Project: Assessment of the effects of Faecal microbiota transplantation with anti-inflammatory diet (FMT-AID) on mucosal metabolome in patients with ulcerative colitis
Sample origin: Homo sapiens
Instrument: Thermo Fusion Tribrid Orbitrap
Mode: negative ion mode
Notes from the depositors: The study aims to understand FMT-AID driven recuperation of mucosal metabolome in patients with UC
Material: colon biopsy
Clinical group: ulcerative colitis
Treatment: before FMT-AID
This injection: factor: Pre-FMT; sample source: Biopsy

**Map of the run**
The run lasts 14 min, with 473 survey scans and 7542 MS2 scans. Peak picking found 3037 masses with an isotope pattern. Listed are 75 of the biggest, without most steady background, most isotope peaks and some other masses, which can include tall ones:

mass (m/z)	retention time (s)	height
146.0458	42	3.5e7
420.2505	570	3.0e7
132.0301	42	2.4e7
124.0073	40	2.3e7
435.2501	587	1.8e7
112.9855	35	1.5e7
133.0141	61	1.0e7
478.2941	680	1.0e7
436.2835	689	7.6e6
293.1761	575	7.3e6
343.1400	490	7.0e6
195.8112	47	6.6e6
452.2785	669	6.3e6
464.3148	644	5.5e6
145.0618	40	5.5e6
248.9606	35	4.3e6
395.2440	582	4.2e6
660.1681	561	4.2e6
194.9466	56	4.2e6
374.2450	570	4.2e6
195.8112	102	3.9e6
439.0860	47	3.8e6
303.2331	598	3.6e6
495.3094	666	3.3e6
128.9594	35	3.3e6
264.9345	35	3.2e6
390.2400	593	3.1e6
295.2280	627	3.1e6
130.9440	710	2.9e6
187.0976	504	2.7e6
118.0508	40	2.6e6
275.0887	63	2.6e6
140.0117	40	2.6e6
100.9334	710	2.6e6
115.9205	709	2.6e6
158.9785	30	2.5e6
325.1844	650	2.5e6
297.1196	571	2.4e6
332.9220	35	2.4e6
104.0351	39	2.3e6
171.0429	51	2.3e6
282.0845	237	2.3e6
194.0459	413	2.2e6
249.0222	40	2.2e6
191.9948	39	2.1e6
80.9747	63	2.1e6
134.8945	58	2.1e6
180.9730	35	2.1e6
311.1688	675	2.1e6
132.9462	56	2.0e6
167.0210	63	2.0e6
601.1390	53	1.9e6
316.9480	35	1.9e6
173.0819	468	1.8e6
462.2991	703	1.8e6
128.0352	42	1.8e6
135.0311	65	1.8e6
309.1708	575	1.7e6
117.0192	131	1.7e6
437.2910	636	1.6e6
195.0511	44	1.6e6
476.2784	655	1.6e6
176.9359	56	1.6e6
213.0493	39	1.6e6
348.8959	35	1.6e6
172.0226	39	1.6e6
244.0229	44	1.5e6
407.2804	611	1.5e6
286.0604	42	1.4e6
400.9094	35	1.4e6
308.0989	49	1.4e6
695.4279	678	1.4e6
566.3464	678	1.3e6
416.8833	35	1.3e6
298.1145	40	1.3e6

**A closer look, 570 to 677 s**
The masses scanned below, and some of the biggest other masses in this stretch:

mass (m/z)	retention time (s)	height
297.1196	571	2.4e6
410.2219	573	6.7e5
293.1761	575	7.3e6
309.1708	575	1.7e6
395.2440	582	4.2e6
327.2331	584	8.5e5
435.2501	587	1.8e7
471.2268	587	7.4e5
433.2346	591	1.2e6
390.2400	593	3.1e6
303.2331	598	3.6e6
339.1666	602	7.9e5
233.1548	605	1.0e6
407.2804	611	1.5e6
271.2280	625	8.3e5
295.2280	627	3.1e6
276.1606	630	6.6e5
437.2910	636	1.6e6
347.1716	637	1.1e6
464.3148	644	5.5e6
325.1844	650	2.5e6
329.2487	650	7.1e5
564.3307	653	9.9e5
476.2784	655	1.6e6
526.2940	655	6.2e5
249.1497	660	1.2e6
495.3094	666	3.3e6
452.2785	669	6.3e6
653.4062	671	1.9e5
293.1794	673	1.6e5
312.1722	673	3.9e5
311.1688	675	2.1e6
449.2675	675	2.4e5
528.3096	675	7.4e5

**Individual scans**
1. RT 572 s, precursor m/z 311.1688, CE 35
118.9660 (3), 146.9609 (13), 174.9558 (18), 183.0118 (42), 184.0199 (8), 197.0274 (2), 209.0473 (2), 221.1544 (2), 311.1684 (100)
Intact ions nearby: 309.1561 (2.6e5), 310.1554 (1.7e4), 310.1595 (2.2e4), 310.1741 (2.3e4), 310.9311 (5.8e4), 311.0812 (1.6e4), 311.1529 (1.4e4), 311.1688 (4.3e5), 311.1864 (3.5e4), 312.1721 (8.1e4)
C17H27O3S-; most likely C17H28O3S as [M-H]-. No structure assigned. Confidence 0.99.
Chance of each structure for C17H28O3S [M-H]-:
- 0.12 4-undecan-3-ylbenzenesulfonic acid, CCCCCCCCC(CC)c1ccc(S(=O)(=O)O)cc1
- 0.11 4-undecan-6-ylbenzenesulfonic acid, CCCCCC(CCCCC)c1ccc(S(=O)(=O)O)cc1
- 0.06 4-undecan-2-ylbenzenesulfonic acid, CCCCCCCCCC(C)c1ccc(S(=O)(=O)O)cc1
- 0.05 C11-LAS, CCCCCCC(CCCC)c1ccc(S(=O)(=O)O)cc1
- 0.66 something else
Peak formulas, by exact mass:
- 183.0118 C8H7O3S-
- 184.0199 C8H8O3S-•
- 197.0274 C9H9O3S-
- 221.1544 C14H21O2- (loss of C3H6OS)
- 311.1684 precursor

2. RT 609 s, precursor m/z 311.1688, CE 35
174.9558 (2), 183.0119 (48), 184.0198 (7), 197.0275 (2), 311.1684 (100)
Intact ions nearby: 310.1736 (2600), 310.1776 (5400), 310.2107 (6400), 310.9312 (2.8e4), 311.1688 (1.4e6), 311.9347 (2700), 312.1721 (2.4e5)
C17H27O3S-; most likely C17H28O3S as [M-H]-. No structure assigned. Confidence 0.99. Class: Benzene and substituted derivatives.
Chance of each structure for C17H28O3S [M-H]-:
- 0.13 4-undecan-3-ylbenzenesulfonic acid, CCCCCCCCC(CC)c1ccc(S(=O)(=O)O)cc1
- 0.11 4-undecan-6-ylbenzenesulfonic acid, CCCCCC(CCCCC)c1ccc(S(=O)(=O)O)cc1
- 0.07 C11-LAS, CCCCCCC(CCCC)c1ccc(S(=O)(=O)O)cc1
- 0.07 4-undecan-2-ylbenzenesulfonic acid, CCCCCCCCCC(C)c1ccc(S(=O)(=O)O)cc1
- 0.62 something else
Peak formulas, by exact mass:
- 183.0119 C8H7O3S-
- 184.0198 C8H8O3S-•
- 197.0275 C9H9O3S-
- 311.1684 precursor

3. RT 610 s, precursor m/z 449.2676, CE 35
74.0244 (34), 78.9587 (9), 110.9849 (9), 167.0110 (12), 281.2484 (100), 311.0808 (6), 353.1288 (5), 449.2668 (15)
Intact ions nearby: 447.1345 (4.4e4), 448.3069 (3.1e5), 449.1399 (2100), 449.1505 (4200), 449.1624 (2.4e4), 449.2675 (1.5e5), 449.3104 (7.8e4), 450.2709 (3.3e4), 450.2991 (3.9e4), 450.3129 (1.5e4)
C22H42O7P-; most likely C22H43O7P as [M-H]-. No structure assigned. Confidence 0.95. Class: Glycerophospholipids.
Chance of each structure for C22H43O7P [M-H]-:
- 0.47 CCCCCCCCC=CCCCCCCCC(=O)OCC(O)COP(=O)(O)OC
- 0.17 CCCCCCCCC=CCCCCCCCC(=O)OC(CO)COP(=O)(O)OC
- 0.04 (2-methoxy-3-phosphonooxypropyl) (Z)-octadec-9-enoate, CCCCCCCCC=CCCCCCCCC(=O)OCC(COP(=O)(O)O)OC
- 0.32 something else
Peak formulas, by exact mass:
- 78.9587 O3P-
- 110.9849 CH4O4P-
- 167.0110 C4H8O5P-
- 281.2484 C18H33O2-
- 449.2668 precursor

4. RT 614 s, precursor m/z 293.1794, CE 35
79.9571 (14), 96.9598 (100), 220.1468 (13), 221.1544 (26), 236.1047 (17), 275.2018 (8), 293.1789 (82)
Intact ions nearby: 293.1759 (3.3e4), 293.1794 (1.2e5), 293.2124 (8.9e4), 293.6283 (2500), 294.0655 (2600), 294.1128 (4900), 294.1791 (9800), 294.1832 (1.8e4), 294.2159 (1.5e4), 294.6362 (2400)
[M-H]- of C14H30O4S. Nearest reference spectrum Myristyl sulfate, CCCCCCCCCCCCCCOS(=O)(=O)O; the fit is partial, so an isomer is as likely. The spectrum does not place double bonds or branches.
Peak formulas, by exact mass:
- 96.9598 HO4S-
- 221.1544 C14H21O2-
- 293.1789 precursor

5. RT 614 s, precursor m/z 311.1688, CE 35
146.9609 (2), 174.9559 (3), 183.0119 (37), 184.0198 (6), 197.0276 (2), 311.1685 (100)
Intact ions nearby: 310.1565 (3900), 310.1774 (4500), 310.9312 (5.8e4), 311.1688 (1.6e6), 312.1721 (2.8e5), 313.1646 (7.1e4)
C17H27O3S-; most likely C17H28O3S as [M-H]-. No structure assigned. Confidence 0.99.
Chance of each structure for C17H28O3S [M-H]-:
- 0.13 4-undecan-3-ylbenzenesulfonic acid, CCCCCCCCC(CC)c1ccc(S(=O)(=O)O)cc1
- 0.11 4-undecan-6-ylbenzenesulfonic acid, CCCCCC(CCCCC)c1ccc(S(=O)(=O)O)cc1
- 0.07 C11-LAS, CCCCCCC(CCCC)c1ccc(S(=O)(=O)O)cc1
- 0.07 4-undecan-2-ylbenzenesulfonic acid, CCCCCCCCCC(C)c1ccc(S(=O)(=O)O)cc1
- 0.62 something else
Peak formulas, by exact mass:
- 183.0119 C8H7O3S-
- 184.0198 C8H8O3S-•
- 197.0276 C9H9O3S-
- 311.1685 precursor

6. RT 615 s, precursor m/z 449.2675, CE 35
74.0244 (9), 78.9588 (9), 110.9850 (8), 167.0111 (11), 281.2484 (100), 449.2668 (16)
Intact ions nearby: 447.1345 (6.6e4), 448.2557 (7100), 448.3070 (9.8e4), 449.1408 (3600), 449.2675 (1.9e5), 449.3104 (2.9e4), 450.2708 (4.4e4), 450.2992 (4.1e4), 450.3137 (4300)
C22H42O7P-; most likely C22H43O7P as [M-H]-. No structure assigned. Confidence 0.98.
Chance of each structure for C22H43O7P [M-H]-:
- 0.47 CCCCCCCCC=CCCCCCCCC(=O)OCC(O)COP(=O)(O)OC
- 0.17 CCCCCCCCC=CCCCCCCCC(=O)OC(CO)COP(=O)(O)OC
- 0.04 (2-methoxy-3-phosphonooxypropyl) (Z)-octadec-9-enoate, CCCCCCCCC=CCCCCCCCC(=O)OCC(COP(=O)(O)O)OC
- 0.32 something else
Peak formulas, by exact mass:
- 78.9588 O3P-
- 110.9850 CH4O4P-
- 167.0111 C4H8O5P-
- 281.2484 C18H33O2-
- 449.2668 precursor

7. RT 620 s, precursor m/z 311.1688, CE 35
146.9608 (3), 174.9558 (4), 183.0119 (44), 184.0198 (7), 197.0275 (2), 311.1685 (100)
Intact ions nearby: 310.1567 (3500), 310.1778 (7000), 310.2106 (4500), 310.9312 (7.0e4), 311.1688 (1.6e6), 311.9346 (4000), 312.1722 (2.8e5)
C17H27O3S-; most likely C17H28O3S as [M-H]-. No structure assigned. Confidence 0.99. Class: Benzene and substituted derivatives.
Chance of each structure for C17H28O3S [M-H]-:
- 0.13 4-undecan-3-ylbenzenesulfonic acid, CCCCCCCCC(CC)c1ccc(S(=O)(=O)O)cc1
- 0.11 4-undecan-6-ylbenzenesulfonic acid, CCCCCC(CCCCC)c1ccc(S(=O)(=O)O)cc1
- 0.07 C11-LAS, CCCCCCC(CCCC)c1ccc(S(=O)(=O)O)cc1
- 0.07 4-undecan-2-ylbenzenesulfonic acid, CCCCCCCCCC(C)c1ccc(S(=O)(=O)O)cc1
- 0.62 something else
Peak formulas, by exact mass:
- 183.0119 C8H7O3S-
- 184.0198 C8H8O3S-•
- 197.0275 C9H9O3S-
- 311.1685 precursor

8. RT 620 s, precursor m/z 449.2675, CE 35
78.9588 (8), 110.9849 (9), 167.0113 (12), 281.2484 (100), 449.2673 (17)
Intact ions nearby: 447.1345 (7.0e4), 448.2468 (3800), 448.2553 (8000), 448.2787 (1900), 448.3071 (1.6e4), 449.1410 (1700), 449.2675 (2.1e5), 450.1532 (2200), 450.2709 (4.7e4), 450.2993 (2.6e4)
C22H42O7P-; most likely C22H43O7P as [M-H]-. No structure assigned. Confidence 0.99. Class: Glycerophospholipids.
Chance of each structure for C22H43O7P [M-H]-:
- 0.47 CCCCCCCCC=CCCCCCCCC(=O)OCC(O)COP(=O)(O)OC
- 0.17 CCCCCCCCC=CCCCCCCCC(=O)OC(CO)COP(=O)(O)OC
- 0.04 (2-methoxy-3-phosphonooxypropyl) (Z)-octadec-9-enoate, CCCCCCCCC=CCCCCCCCC(=O)OCC(COP(=O)(O)O)OC
- 0.32 something else
Peak formulas, by exact mass:
- 78.9588 O3P-
- 110.9849 CH4O4P-
- 167.0113 C4H8O5P-
- 281.2484 C18H33O2-
- 449.2673 precursor

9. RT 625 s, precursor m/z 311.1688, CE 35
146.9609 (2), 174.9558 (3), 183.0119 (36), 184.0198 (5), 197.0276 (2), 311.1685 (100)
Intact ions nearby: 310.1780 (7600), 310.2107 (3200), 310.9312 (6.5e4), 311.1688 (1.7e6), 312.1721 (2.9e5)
C17H27O3S-; most likely C17H28O3S as [M-H]-. No structure assigned. Confidence 0.99. Class: Benzene and substituted derivatives.
Chance of each structure for C17H28O3S [M-H]-:
- 0.13 4-undecan-3-ylbenzenesulfonic acid, CCCCCCCCC(CC)c1ccc(S(=O)(=O)O)cc1
- 0.11 4-undecan-6-ylbenzenesulfonic acid, CCCCCC(CCCCC)c1ccc(S(=O)(=O)O)cc1
- 0.07 C11-LAS, CCCCCCC(CCCC)c1ccc(S(=O)(=O)O)cc1
- 0.07 4-undecan-2-ylbenzenesulfonic acid, CCCCCCCCCC(C)c1ccc(S(=O)(=O)O)cc1
- 0.62 something else
Peak formulas, by exact mass:
- 183.0119 C8H7O3S-
- 184.0198 C8H8O3S-•
- 197.0276 C9H9O3S-
- 311.1685 precursor

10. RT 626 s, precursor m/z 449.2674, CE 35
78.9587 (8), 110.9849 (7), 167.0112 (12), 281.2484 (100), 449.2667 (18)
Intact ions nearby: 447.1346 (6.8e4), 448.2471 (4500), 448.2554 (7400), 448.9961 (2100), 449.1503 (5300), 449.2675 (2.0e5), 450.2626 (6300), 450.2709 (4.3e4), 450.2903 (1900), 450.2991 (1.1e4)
C22H42O7P-; most likely C22H43O7P as [M-H]-. No structure assigned. Confidence 0.99. Class: Glycerophospholipids.
Chance of each structure for C22H43O7P [M-H]-:
- 0.47 CCCCCCCCC=CCCCCCCCC(=O)OCC(O)COP(=O)(O)OC
- 0.17 CCCCCCCCC=CCCCCCCCC(=O)OC(CO)COP(=O)(O)OC
- 0.04 (2-methoxy-3-phosphonooxypropyl) (Z)-octadec-9-enoate, CCCCCCCCC=CCCCCCCCC(=O)OCC(COP(=O)(O)O)OC
- 0.32 something else
Peak formulas, by exact mass:
- 78.9587 O3P-
- 110.9849 CH4O4P-
- 167.0112 C4H8O5P-
- 281.2484 C18H33O2-
- 449.2667 precursor

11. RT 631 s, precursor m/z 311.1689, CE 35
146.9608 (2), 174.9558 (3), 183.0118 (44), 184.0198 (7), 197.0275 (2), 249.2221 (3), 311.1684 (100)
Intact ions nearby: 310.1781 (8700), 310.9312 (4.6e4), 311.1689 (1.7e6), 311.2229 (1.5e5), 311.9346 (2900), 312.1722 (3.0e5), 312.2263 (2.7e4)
C17H27O3S-; most likely C17H28O3S as [M-H]-. No structure assigned. Confidence 0.99.
Chance of each structure for C17H28O3S [M-H]-:
- 0.13 4-undecan-3-ylbenzenesulfonic acid, CCCCCCCCC(CC)c1ccc(S(=O)(=O)O)cc1
- 0.11 4-undecan-6-ylbenzenesulfonic acid, CCCCCC(CCCCC)c1ccc(S(=O)(=O)O)cc1
- 0.07 C11-LAS, CCCCCCC(CCCC)c1ccc(S(=O)(=O)O)cc1
- 0.07 4-undecan-2-ylbenzenesulfonic acid, CCCCCCCCCC(C)c1ccc(S(=O)(=O)O)cc1
- 0.62 something else
Peak formulas, by exact mass:
- 183.0118 C8H7O3S-
- 184.0198 C8H8O3S-•
- 197.0275 C9H9O3S-
- 311.1684 precursor

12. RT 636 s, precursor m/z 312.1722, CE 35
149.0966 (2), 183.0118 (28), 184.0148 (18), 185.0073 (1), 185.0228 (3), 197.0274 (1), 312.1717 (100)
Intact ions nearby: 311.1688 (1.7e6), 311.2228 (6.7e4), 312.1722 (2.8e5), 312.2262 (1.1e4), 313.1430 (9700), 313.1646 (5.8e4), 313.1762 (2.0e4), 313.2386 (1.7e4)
C17H27O3S-; most likely C17H28O3S as [M-H]-. No structure assigned. Confidence 0.93. Class: Benzene and substituted derivatives. What was isolated is the M+1 isotope of that ion.

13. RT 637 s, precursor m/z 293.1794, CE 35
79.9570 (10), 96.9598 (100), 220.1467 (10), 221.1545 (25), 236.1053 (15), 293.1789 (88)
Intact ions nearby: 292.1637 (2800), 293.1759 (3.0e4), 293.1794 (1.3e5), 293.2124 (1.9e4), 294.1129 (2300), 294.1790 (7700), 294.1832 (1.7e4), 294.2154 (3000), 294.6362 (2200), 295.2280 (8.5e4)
[M-H]- of C14H30O4S; a weak lead is Myristyl sulfate, CCCCCCCCCCCCCCOS(=O)(=O)O or something close to it. Confidence 0.51. Class: Organic sulfuric acids and derivatives.
Peak formulas, by exact mass:
- 96.9598 HO4S-
- 221.1545 C14H21O2-
- 293.1789 precursor

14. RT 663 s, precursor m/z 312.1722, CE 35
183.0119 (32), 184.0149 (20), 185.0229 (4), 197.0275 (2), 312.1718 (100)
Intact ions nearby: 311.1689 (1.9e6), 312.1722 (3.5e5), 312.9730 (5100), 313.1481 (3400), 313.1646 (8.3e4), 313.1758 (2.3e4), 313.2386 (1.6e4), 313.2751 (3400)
C17H27O3S-; most likely C17H28O3S as [M-H]-. No structure assigned. Confidence 0.93. Class: Benzene and substituted derivatives. What was isolated is the M+1 isotope of that ion.

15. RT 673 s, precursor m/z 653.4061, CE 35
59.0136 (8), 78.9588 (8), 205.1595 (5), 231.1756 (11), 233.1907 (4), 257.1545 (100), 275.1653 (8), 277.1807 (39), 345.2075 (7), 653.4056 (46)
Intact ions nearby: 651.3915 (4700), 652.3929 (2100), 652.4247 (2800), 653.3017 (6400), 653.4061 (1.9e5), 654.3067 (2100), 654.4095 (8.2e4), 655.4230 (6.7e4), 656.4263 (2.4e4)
C39H57O8-; most likely C39H58O8 as [M-H]-. No structure assigned. Confidence 0.80.
Chance of each structure for C39H58O8 [M-H]-:
- 0.21 CC(C)(C)c1cc(C=CC(=O)OCC(CO)(CO)COC(=O)CCc2cc(C(C)(C)C)c(O)c(C(C)(C)C)c2)cc(C(C)(C)C)c1O (in silico)
- 0.79 something else
Peak formulas, by exact mass:
- 59.0136 C2H3O2-
- 205.1595 C14H21O-
- 231.1756 C16H23O-
- 233.1907 C16H25O-
- 257.1545 C17H21O2-
- 275.1653 C17H23O3-
- 277.1807 C17H25O3-
- 653.4056 precursor

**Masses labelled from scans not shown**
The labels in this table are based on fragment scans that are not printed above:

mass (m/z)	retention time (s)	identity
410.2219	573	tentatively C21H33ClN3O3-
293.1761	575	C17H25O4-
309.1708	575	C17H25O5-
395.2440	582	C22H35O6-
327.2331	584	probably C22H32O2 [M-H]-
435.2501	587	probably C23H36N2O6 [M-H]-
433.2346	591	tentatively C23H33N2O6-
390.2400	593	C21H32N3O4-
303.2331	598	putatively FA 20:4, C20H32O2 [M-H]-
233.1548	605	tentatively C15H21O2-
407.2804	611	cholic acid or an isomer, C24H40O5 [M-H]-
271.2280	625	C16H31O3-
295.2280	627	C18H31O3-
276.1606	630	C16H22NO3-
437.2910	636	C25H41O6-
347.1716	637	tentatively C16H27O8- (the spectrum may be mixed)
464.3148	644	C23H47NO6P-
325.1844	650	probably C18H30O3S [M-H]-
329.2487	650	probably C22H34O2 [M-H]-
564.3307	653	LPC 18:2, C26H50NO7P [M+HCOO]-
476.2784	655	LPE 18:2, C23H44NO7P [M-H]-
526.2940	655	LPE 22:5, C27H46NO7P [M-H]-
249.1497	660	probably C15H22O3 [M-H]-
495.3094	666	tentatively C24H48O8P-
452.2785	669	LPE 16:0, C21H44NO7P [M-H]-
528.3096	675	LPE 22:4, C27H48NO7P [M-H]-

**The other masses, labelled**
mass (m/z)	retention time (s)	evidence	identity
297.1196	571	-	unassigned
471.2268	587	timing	probably [M+Cl]- of the molecule that gives 435.2501 (C23H36N2O6)
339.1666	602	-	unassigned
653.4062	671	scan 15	probably C39H58O8 [M-H]-
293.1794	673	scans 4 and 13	tentatively Myristyl sulfate or an isomer, C14H30O4S [M-H]-, usually a lab contaminant
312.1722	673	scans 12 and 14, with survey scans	probably an isotope peak of 311.1688
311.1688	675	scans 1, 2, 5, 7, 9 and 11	probably C17H28O3S [M-H]-
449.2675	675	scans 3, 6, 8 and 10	probably C22H43O7P [M-H]-

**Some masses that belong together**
- At 587 s, 2 masses probably come from one molecule, C23H36N2O6: 435.2501 [M-H]- and 471.2268 [M+Cl]-.